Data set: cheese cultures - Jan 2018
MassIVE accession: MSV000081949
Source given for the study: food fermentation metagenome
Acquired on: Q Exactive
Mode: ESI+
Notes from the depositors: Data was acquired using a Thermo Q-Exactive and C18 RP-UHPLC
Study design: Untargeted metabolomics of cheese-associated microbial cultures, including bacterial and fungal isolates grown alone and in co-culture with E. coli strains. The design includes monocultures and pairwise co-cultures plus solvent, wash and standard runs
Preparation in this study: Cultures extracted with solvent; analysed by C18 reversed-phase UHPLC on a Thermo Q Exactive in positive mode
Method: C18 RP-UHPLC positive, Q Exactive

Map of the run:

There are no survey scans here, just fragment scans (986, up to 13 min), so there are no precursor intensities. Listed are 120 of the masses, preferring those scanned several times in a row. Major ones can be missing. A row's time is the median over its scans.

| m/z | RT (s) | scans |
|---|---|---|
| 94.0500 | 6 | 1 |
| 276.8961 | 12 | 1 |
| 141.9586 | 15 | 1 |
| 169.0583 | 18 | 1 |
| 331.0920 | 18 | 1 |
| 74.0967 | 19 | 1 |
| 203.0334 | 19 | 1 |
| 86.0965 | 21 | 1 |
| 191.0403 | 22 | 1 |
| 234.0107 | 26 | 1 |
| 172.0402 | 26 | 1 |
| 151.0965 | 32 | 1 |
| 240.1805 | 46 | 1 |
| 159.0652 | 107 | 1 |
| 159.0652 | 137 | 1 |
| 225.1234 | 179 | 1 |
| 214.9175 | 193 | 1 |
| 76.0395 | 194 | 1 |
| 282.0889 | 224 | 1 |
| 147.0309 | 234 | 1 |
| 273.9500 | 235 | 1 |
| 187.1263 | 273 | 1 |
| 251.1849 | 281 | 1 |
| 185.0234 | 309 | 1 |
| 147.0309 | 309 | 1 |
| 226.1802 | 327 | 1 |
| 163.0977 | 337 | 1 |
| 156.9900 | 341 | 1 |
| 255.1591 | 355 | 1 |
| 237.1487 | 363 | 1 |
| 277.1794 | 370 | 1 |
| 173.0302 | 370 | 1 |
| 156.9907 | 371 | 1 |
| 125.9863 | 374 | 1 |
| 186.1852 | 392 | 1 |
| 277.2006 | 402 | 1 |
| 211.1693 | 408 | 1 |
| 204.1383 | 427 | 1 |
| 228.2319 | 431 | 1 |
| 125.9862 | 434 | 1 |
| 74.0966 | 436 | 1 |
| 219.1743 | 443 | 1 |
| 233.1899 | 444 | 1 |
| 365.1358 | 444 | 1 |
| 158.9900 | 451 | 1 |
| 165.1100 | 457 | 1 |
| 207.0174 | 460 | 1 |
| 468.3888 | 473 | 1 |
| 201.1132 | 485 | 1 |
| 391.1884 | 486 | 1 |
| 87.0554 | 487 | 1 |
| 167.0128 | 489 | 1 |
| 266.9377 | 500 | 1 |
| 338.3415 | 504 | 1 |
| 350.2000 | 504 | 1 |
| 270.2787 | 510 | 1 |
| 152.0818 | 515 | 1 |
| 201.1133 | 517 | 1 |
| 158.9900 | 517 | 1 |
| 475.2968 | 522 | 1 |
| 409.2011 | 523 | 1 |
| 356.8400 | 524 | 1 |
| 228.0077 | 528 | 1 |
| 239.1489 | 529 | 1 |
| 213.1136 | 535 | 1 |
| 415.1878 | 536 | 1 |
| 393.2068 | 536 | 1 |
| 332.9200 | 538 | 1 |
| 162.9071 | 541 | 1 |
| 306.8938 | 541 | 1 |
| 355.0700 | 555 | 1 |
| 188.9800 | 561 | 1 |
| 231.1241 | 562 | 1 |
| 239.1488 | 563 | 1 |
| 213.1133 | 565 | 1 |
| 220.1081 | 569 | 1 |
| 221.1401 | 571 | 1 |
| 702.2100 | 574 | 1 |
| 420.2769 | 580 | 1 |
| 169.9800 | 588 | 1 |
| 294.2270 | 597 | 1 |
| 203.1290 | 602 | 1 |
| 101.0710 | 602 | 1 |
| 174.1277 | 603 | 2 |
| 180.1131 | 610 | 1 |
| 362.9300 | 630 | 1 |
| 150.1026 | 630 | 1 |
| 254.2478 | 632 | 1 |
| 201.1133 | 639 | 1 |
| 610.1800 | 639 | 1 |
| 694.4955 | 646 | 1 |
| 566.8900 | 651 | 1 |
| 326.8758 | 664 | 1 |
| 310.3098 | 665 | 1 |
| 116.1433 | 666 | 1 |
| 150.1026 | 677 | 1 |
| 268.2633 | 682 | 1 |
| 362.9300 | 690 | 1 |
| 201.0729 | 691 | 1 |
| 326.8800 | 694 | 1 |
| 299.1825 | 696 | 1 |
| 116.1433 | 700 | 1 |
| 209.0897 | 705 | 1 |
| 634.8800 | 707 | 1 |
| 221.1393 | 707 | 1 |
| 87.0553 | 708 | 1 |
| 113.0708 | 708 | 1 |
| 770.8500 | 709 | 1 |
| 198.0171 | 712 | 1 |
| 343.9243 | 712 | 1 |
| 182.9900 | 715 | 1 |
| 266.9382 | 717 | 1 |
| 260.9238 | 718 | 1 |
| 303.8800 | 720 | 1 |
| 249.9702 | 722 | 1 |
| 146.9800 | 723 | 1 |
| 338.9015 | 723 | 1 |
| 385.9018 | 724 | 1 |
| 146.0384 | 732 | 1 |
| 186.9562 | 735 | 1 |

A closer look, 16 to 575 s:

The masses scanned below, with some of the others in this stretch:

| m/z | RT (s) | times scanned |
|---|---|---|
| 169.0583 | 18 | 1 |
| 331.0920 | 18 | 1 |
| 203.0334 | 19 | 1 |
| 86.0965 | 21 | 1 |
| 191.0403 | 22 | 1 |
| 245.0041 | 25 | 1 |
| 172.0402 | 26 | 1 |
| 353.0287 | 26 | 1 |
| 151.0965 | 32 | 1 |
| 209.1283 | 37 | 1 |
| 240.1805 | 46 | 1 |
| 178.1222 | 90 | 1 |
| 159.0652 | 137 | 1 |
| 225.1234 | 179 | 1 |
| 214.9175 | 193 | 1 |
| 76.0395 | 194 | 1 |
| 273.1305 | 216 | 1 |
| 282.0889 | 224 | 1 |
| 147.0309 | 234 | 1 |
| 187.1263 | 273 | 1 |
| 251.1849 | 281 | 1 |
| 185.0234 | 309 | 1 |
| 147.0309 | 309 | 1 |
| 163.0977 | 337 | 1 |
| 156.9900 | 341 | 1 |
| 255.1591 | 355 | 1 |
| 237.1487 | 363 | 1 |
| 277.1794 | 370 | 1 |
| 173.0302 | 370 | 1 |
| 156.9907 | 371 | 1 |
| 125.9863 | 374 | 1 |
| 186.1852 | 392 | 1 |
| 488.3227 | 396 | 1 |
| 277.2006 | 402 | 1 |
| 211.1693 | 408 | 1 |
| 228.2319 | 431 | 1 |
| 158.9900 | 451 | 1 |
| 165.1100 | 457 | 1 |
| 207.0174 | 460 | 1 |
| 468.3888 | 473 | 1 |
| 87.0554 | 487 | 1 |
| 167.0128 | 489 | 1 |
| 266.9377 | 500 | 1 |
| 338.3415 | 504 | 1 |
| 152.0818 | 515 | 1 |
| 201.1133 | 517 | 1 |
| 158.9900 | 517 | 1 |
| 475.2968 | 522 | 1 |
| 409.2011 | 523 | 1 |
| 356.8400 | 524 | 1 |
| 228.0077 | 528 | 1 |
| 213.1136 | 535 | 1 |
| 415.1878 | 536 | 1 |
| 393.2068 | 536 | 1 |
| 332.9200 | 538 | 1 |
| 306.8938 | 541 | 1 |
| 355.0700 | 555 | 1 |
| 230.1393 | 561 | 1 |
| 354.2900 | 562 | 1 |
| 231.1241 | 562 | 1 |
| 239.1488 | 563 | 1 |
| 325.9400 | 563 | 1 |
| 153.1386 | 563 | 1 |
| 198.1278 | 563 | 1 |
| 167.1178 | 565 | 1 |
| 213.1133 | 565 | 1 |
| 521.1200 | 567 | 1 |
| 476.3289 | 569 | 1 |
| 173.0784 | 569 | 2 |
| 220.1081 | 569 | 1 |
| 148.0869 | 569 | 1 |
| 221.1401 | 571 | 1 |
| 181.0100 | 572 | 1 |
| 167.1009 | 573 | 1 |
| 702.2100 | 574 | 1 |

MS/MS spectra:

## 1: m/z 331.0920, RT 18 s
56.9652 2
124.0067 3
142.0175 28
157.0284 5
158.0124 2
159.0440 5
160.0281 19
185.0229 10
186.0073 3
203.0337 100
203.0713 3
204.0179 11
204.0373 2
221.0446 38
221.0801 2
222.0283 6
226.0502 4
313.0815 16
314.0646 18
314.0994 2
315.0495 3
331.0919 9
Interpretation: Probably not a sample metabolite as such: calcium adduct ion, CaC10H19N4O6+.

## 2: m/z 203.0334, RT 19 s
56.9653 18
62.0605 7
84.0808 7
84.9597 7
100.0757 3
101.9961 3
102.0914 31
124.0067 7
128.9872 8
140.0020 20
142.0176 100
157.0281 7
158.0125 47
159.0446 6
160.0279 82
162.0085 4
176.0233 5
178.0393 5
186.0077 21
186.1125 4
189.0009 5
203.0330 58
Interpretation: Probably not a sample metabolite as such: calcium adduct ion, CaC5H11N2O4+.

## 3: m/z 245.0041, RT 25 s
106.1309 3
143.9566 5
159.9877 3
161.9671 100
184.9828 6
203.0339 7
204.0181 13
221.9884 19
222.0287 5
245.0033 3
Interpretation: Tentative formulas, best first: C7H5N2O8+ 0.60; C8H9N2O3S2+ 0.11. If right, neutral C7H4N2O8, [M+H]+.

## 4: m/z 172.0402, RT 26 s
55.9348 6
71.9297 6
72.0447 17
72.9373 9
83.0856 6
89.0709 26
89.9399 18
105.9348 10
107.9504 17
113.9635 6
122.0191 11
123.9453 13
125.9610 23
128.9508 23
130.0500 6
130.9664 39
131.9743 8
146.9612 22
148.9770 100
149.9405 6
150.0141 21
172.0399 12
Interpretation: Ion formula probably C5H11NNaO2S+. This ion alone may not settle the call. Much of the strong signal is not assigned to this ion.

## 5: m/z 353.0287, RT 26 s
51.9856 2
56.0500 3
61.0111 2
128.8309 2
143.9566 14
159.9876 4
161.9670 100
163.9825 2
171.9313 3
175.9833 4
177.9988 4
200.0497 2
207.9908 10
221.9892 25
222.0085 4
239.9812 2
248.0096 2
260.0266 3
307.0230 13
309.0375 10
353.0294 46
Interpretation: Tentative formulas, best first: C10H13N2O10S+ 0.52. If right, neutral C10H12N2O10S, [M+H]+. Assuming C10H13N2O10S+: fragment formulas: 309.0375 C9H13N2O8S+, 307.0230 C9H11N2O8S+, 221.9892 C5H4NO9+, 207.9908 C5H6NO6S+, 177.9988 C4H4NO7+, 161.9670 C3NO7+. Precursor loses CH2O2 to 307.0230.

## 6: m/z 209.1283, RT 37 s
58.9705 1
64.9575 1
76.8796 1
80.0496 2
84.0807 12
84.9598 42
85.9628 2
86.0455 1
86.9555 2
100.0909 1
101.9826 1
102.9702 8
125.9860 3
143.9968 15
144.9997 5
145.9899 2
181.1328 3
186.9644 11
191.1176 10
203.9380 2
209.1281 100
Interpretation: Ion formula probably C11H17N2O2+. This ion alone may not settle the call.

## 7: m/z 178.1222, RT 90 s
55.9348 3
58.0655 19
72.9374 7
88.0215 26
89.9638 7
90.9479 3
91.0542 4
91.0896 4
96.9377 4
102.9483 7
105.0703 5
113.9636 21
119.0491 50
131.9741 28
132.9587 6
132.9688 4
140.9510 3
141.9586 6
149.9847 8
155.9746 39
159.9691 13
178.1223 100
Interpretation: Composition C11H16NO+; not identified further.

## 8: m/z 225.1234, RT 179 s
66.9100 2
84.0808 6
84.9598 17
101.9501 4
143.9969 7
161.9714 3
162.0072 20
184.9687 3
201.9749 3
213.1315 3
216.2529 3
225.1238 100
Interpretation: Ion formula probably C11H17N2O3+. This scan alone may not settle the call.

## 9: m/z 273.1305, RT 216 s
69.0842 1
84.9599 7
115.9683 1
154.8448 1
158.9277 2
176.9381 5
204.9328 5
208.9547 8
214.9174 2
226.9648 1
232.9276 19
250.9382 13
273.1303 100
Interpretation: Composition C11H22NaO6+; not identified further. This ion alone may not settle the call.

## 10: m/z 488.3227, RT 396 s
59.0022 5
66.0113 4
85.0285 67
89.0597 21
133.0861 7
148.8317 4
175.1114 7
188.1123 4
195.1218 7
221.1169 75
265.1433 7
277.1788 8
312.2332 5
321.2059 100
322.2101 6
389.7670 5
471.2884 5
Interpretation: Unknown.

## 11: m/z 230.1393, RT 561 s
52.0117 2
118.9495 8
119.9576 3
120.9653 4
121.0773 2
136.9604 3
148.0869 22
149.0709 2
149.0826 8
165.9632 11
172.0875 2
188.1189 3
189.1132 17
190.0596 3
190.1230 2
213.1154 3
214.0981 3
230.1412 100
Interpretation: Composition C12H16N5+; not identified further. This scan alone may not settle the call.
Annotated peaks:
148.0869: C8H10N3+
149.0826: C7H9N4+
172.0875: C10H10N3+
188.1189: C11H14N3+
189.1132: C10H13N4+
230.1412: C12H16N5+ (precursor)

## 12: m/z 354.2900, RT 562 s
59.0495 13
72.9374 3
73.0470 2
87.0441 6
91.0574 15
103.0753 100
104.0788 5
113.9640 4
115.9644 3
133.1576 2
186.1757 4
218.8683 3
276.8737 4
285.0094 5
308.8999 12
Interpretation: Unknown.

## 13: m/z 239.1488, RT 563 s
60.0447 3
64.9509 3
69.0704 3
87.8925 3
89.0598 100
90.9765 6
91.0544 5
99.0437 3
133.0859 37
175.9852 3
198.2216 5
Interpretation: [M+H]+ of C10H22O6; best candidate, uncertain: pentaethylene glycol, OCCOCCOCCOCCOCCO. Likely class: Organooxygen compounds.
Annotated peaks:
89.0598: C4H9O2+
91.0544: C7H7+
133.0859: C6H13O3+
Structure candidates for C10H22O6 [M+H]+, most likely first:
pentaethylene glycol, OCCOCCOCCOCCOCCO: 0.66
not listed: 0.34

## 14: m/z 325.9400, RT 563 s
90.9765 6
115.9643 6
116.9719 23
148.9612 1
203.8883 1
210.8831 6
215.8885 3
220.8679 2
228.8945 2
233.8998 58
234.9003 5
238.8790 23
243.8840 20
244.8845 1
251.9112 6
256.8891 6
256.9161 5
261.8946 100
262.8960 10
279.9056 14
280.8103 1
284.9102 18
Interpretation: Reads as inorganic or metal-containing ion.

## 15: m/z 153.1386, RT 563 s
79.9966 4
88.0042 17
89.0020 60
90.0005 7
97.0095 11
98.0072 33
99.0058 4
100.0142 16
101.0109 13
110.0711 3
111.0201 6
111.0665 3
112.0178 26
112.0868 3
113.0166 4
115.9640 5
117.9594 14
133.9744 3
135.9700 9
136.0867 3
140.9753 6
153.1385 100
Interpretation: Composition C9H17N2+; not identified further. This ion alone may not settle the call. Much of the strong signal is not assigned to this ion.

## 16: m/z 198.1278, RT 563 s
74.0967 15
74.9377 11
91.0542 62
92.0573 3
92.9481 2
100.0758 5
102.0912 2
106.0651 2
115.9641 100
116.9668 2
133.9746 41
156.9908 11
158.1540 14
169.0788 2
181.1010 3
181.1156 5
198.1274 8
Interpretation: Composition C14H16N+; not identified further. Much of the strong signal is not assigned to this ion.

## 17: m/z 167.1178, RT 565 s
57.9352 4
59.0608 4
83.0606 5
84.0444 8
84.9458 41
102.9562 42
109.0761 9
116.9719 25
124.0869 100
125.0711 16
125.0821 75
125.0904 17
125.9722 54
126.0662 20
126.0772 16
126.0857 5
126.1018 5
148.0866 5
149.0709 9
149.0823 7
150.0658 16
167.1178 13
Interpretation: Ion formula probably C9H15N2O+. The call may need more than this one scan.

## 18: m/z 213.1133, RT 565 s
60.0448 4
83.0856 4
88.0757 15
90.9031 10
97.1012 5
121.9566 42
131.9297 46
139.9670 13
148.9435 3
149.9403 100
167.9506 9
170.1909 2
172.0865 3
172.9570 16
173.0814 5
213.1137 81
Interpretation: Reads as inorganic or metal-containing ion. This scan alone may not settle the call.

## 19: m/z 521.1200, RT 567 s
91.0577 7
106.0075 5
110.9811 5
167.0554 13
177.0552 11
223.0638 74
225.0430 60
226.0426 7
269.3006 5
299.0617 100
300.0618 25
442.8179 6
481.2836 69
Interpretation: Reads as siloxane background ion.

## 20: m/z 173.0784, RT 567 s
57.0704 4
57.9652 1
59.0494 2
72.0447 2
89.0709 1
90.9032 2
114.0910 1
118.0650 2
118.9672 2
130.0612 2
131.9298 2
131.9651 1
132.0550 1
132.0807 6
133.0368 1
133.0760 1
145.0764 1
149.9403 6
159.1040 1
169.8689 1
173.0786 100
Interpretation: Reads as inorganic or metal-containing ion. This scan alone may not settle the call.

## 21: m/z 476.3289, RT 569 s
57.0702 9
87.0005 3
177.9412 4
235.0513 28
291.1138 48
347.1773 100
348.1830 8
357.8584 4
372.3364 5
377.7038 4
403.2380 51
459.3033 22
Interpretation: [M+NH4]+ of C28H43O3P; best candidate, uncertain: bis(2,4-ditert-butylphenyl) hydrogen phosphite, CC(C)(C)c1ccc(OP(O)Oc2ccc(C(C)(C)C)cc2C(C)(C)C)c(C(C)(C)C)c1. Likely class: Benzene and substituted derivatives.
Annotated peaks:
57.0702: C4H9+
235.0513: C12H12O3P+
291.1138: C16H20O3P+
347.1773: C20H28O3P+
403.2380: C24H36O3P+
459.3033: C28H44O3P+
Structure candidates for C28H43O3P [M+NH4]+, most likely first:
bis(2,4-ditert-butylphenyl) hydrogen phosphite, CC(C)(C)c1ccc(OP(O)Oc2ccc(C(C)(C)C)cc2C(C)(C)C)c(C(C)(C)C)c1: 0.57
not listed: 0.43

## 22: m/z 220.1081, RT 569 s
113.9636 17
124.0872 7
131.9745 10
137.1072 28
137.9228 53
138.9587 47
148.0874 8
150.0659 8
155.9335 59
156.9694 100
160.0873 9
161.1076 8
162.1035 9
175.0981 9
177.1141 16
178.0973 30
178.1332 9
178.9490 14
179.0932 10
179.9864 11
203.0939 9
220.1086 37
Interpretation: Ion formula probably C14H15NNa+. This ion alone may not settle the call. Much of the strong signal is not assigned to this ion.

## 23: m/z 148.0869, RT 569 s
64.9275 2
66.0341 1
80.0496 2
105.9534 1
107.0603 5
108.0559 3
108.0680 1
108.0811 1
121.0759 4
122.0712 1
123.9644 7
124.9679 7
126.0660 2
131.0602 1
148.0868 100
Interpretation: Composition C8H10N3+; not identified further.
Annotated peaks:
66.0341: C4H4N+
80.0496: C5H6N+
107.0603: C6H7N2+
108.0559: C5H6N3+
108.0680: C6H8N2+•
108.0811: C7H10N+
121.0759: C7H9N2+
122.0712: C6H8N3+
131.0602: C8H7N2+
148.0868: C8H10N3+ (precursor)

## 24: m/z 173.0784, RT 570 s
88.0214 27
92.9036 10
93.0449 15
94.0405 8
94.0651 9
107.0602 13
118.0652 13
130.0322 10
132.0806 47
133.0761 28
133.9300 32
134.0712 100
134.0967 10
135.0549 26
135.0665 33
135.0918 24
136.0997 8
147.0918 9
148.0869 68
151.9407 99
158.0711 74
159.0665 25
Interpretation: Reads as inorganic or metal-containing ion. This scan alone may not settle the call.

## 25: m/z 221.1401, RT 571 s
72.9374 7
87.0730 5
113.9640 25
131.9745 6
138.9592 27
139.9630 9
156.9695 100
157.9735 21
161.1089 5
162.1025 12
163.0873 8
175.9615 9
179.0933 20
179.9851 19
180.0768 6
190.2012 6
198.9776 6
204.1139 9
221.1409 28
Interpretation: Reads as inorganic or metal-containing ion.

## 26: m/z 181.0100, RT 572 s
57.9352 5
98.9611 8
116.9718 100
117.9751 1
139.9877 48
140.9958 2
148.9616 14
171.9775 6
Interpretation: Reads as inorganic or metal-containing ion.

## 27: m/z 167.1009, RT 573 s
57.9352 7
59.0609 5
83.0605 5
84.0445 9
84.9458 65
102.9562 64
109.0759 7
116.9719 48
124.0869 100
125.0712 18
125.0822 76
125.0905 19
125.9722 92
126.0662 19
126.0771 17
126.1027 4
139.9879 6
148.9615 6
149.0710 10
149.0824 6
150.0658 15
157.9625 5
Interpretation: Ion formula probably C8H12N3O+. What was isolated is the M+1 isotope of that ion.

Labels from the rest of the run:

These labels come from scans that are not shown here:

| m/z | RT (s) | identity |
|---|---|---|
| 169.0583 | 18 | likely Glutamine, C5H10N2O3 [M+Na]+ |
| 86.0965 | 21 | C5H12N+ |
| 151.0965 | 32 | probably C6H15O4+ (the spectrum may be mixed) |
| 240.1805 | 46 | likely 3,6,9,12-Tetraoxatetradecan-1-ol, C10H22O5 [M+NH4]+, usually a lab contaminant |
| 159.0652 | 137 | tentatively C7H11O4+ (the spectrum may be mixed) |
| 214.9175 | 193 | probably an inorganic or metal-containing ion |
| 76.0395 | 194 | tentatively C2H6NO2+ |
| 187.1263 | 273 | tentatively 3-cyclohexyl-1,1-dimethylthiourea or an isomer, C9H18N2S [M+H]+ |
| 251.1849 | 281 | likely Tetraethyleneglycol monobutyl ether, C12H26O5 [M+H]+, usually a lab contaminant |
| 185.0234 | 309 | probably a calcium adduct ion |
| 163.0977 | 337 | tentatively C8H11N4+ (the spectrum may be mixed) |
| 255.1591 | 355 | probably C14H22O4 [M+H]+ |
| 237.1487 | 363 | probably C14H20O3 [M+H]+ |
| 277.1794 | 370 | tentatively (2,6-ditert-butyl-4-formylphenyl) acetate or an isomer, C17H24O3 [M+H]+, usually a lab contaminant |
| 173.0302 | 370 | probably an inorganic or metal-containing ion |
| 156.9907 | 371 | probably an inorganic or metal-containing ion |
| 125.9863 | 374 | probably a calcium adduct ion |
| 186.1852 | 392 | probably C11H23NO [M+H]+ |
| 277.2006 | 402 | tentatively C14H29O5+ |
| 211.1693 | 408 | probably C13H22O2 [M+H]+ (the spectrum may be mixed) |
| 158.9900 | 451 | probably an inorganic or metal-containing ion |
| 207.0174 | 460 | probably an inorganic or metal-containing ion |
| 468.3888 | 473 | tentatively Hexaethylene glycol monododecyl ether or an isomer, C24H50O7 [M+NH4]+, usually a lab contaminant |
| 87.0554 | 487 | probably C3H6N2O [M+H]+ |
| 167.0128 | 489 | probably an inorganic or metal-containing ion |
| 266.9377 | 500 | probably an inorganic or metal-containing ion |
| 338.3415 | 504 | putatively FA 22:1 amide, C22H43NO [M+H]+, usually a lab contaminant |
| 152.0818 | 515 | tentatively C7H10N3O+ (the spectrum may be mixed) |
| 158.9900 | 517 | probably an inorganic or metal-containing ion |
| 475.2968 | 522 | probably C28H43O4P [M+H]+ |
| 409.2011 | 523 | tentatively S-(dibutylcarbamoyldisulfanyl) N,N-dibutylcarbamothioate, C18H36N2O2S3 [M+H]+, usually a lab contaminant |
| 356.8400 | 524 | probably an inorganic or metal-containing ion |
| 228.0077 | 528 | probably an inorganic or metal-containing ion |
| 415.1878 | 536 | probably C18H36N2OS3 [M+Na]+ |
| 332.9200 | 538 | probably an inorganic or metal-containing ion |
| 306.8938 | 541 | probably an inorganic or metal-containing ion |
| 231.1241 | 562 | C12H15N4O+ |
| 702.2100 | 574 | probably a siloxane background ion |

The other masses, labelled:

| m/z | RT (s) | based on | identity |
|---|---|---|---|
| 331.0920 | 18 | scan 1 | probably a calcium adduct ion |
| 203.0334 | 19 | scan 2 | probably a calcium adduct ion |
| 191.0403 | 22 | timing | probably [M+2Na-H]+ of the molecule that gives 169.0583 (likely Glutamine) |
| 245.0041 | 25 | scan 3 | not assigned |
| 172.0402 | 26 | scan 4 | tentatively C5H11NNaO2S+ (the spectrum may be mixed) |
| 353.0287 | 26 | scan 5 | not assigned |
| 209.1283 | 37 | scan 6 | tentatively C11H17N2O2+ |
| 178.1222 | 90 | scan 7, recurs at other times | probably C11H16NO+ (perhaps background, or a peak's tail) |
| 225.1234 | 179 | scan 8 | tentatively C11H17N2O3+ |
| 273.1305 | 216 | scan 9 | probably C11H22NaO6+ |
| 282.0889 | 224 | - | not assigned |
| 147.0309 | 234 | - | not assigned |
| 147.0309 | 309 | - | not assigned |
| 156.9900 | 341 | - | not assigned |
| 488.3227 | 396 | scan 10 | not assigned |
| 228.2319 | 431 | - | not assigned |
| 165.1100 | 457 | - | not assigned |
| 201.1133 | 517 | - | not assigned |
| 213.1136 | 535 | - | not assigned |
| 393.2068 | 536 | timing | probably [M+H]+ of the molecule that gives 415.1878 (C18H36N2OS3) |
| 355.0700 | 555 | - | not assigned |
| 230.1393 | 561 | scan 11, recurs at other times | probably C12H16N5+ (perhaps background, or a peak's tail) |
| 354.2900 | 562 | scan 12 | not assigned |
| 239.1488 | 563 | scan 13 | tentatively pentaethylene glycol, C10H22O6 [M+H]+, usually a lab contaminant |
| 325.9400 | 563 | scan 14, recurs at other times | probably an inorganic or metal-containing ion (perhaps background, or a peak's tail) |
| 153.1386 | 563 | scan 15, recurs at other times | probably C9H17N2+ (the spectrum may be mixed) (perhaps background, or a peak's tail) |
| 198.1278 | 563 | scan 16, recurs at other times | probably C14H16N+ (the spectrum may be mixed) (perhaps background, or a peak's tail) |
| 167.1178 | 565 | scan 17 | tentatively C9H15N2O+ |
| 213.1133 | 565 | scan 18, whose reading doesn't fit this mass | not assigned |
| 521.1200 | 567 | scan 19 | probably a siloxane background ion |
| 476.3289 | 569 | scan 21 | tentatively bis(2,4-ditert-butylphenyl) hydrogen phosphite, C28H43O3P [M+NH4]+, usually a lab contaminant |
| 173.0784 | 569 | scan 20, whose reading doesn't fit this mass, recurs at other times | not assigned (perhaps background, or a peak's tail) |
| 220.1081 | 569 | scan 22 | tentatively C14H15NNa+ (the spectrum may be mixed) |
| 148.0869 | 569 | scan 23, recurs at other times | C8H10N3+ (perhaps background, or a peak's tail) |
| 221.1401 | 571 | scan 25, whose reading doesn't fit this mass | not assigned |
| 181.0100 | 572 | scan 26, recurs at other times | probably an inorganic or metal-containing ion (perhaps background, or a peak's tail) |
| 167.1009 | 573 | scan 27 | perhaps an isotope peak of C8H12N3O+ |

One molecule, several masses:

- At 18 s, 2 masses probably come from one molecule, likely Glutamine (C5H10N2O3): 169.0583 [M+Na]+ and 191.0403 [M+2Na-H]+.
- At 536 s, 2 masses probably come from one molecule, C18H36N2OS3: 415.1878 [M+Na]+ and 393.2068 [M+H]+.